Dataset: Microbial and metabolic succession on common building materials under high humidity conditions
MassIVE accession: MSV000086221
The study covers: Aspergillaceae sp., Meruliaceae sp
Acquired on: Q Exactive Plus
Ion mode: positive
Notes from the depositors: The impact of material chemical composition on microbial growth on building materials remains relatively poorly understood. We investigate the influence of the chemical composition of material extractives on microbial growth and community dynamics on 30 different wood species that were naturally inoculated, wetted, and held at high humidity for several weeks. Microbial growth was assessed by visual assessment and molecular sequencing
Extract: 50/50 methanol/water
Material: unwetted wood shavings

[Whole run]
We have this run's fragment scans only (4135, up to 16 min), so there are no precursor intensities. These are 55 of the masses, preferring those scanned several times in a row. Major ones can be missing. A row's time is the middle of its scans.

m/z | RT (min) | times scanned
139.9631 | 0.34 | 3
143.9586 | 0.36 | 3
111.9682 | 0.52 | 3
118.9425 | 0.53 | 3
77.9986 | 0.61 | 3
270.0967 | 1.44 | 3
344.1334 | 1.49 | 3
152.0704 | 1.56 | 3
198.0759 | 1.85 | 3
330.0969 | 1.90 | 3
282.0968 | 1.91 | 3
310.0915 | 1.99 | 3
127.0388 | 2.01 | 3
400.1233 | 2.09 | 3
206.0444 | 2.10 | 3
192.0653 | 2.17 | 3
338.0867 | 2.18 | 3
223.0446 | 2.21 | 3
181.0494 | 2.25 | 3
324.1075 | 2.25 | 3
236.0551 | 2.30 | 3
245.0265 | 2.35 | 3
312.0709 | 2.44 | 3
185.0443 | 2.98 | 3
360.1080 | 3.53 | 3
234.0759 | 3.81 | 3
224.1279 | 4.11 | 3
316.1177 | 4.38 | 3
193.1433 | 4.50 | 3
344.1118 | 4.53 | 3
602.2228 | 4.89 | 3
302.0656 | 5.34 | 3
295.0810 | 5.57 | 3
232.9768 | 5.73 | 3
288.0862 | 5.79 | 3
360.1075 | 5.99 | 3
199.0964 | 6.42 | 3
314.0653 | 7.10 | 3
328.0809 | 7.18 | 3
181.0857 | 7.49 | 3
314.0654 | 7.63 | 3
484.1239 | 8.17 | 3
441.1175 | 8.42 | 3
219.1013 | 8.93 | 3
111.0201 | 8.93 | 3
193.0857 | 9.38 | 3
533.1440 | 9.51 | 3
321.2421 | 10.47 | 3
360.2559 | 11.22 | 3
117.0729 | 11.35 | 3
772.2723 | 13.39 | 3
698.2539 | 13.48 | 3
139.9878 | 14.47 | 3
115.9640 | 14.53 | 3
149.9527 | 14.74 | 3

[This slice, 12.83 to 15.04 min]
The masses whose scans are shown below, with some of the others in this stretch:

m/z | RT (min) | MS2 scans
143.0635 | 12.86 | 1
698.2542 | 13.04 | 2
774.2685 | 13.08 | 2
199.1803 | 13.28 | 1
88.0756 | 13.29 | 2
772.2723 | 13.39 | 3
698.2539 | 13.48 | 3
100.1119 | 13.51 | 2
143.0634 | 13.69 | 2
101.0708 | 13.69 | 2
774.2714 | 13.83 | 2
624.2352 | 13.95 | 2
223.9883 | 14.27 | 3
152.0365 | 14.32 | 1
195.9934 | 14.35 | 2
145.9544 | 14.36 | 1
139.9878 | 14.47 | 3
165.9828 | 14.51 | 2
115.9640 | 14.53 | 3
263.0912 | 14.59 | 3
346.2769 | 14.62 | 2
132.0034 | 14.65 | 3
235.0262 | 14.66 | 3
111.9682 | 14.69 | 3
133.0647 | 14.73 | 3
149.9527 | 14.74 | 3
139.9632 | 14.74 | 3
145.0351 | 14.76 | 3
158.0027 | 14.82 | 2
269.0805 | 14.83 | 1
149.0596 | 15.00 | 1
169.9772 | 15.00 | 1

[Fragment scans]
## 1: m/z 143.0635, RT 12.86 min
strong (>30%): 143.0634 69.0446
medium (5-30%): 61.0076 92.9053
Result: Ion C6H11N2S+, likely [M+H]+ of C6H10N2S; structure open.
Assigned peaks:
  m/z 143.0634 precursor
  m/z 69.0446 C3H5N2+ (C3H6S lost)

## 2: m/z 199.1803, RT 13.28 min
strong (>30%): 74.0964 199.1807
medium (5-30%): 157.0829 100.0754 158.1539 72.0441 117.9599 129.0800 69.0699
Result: Ion C11H23N2O+, likely [M+H]+ of C11H22N2O; structure open.
Structure candidates for C11H22N2O [M+H]+, most likely first:
  36% 3-cyclohexyl-1,1-diethylurea, CCN(CC)C(=O)NC1CCCCC1
  64% not listed
Assigned peaks:
  m/z 199.1807 precursor
  m/z 158.1539 C9H20NO+ (C2H3N lost)
  m/z 100.0754 C5H10NO+ (C6H13N lost)
  m/z 74.0964 C4H12N+
  m/z 72.0441 C3H6NO+
  m/z 69.0699 C5H9+

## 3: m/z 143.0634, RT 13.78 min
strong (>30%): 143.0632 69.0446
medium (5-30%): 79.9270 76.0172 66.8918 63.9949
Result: Ion C6H11N2S+, likely [M+H]+ of C6H10N2S; structure open.
Assigned peaks:
  m/z 143.0632 precursor
  m/z 69.0446 C3H5N2+ (C3H6S lost)

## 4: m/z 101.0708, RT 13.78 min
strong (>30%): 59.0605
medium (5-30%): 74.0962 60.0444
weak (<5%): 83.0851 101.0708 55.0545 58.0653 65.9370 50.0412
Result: Ion C4H9N2O+, likely [M+H]+ of C4H8N2O; structure open.
Structure candidates for C4H8N2O [M+H]+, most likely first:
  20% CC(=O)N(C)C=N (in silico)
  80% not listed
Assigned peaks:
  m/z 101.0708 precursor
  m/z 60.0444 C2H6NO+ (C2H3N lost)
  m/z 59.0605 C2H7N2+ (C2H2O lost)

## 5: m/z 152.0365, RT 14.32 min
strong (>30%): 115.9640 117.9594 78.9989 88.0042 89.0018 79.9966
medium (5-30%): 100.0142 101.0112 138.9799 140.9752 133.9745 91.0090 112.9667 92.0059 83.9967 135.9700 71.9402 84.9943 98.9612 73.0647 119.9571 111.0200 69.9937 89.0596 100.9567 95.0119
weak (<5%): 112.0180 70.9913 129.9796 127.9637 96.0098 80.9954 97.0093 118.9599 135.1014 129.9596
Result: By mass alone: 89.0596 C4H9O2+, 73.0647 C4H9O+.

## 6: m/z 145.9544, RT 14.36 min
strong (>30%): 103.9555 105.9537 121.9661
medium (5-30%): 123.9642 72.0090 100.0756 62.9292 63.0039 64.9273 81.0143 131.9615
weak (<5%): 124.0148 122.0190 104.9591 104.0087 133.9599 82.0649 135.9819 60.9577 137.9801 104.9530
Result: Likely inorganic or metal-containing ion.

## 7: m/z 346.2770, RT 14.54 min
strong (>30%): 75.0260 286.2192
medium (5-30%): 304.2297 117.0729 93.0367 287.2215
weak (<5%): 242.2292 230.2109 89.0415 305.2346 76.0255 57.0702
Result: Ion C19H40NO2S+; neutral C19H39NO2S, RDBE 1; structure open.
Assigned peaks:
  m/z 304.2297 C16H34NO2S+ (C3H6 lost)
  m/z 286.2192 C16H32NOS+ (C3H8O lost)
  m/z 230.2109 C13H28NO2+
  m/z 117.0729 C6H13S+
  m/z 93.0367 C3H9OS+
  m/z 75.0260 C3H7S+

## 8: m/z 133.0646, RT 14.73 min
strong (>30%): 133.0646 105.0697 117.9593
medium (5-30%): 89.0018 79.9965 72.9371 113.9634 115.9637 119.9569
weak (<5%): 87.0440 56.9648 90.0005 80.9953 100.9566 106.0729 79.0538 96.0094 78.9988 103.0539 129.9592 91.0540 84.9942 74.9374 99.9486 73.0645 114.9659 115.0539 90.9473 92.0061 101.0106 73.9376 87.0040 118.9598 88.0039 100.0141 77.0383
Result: Composition C9H9O+; not identified further.

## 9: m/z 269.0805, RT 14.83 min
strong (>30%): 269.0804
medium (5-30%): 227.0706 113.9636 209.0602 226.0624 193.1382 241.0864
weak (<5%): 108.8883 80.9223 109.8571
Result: Composition C16H13O4+; not identified further.
Assigned peaks:
  m/z 269.0804 precursor
  m/z 241.0864 C15H13O3+ (CO lost)
  m/z 227.0706 C14H11O3+ (C2H2O lost)
  m/z 226.0624 C14H10O3+•
  m/z 209.0602 C14H9O2+ (C2H4O2 lost)

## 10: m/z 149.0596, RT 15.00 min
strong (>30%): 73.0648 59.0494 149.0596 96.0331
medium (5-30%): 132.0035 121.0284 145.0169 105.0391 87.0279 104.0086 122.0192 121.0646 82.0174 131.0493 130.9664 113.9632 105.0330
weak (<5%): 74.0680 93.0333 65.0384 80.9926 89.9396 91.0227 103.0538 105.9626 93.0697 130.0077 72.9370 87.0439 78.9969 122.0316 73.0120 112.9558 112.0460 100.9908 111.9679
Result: Composition C9H9O2+; not identified further.

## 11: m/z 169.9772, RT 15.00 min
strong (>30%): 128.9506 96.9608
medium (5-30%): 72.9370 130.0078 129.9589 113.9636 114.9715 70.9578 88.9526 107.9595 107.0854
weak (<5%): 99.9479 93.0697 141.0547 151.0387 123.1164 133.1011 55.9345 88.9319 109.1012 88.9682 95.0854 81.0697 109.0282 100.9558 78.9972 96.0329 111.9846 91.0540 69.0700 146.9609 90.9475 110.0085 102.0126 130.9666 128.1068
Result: Likely iron adduct ion: FeC4H6N2O2+.

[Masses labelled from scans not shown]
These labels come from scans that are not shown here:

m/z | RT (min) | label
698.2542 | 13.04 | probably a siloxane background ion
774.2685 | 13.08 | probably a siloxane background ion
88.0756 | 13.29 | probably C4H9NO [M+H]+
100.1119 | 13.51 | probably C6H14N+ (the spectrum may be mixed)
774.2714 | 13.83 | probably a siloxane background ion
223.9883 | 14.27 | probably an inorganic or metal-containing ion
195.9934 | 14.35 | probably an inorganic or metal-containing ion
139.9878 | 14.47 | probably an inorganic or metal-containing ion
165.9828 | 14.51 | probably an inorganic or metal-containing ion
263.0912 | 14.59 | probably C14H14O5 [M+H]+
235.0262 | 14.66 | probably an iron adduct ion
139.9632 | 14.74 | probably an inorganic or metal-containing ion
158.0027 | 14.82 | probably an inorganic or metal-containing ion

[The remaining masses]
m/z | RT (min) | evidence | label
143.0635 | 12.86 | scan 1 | probably C6H10N2S [M+H]+
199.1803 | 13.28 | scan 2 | probably C11H22N2O [M+H]+
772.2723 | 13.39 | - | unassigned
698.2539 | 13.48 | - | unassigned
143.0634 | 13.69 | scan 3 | probably C6H10N2S [M+H]+
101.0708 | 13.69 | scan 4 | probably C4H8N2O [M+H]+
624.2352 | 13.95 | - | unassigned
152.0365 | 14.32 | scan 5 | unassigned
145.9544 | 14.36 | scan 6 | probably an inorganic or metal-containing ion
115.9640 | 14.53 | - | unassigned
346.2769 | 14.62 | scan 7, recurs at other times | C19H40NO2S+ (perhaps background, or a peak's tail)
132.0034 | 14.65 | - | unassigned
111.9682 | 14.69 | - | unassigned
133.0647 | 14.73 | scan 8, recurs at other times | probably C9H9O+ (perhaps background, or a peak's tail)
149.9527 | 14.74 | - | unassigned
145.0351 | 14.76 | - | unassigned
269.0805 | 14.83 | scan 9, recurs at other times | C16H13O4+ (perhaps background, or a peak's tail)
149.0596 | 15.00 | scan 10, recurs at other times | probably C9H9O2+ (perhaps background, or a peak's tail)
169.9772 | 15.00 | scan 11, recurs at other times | probably an iron adduct ion (perhaps background, or a peak's tail)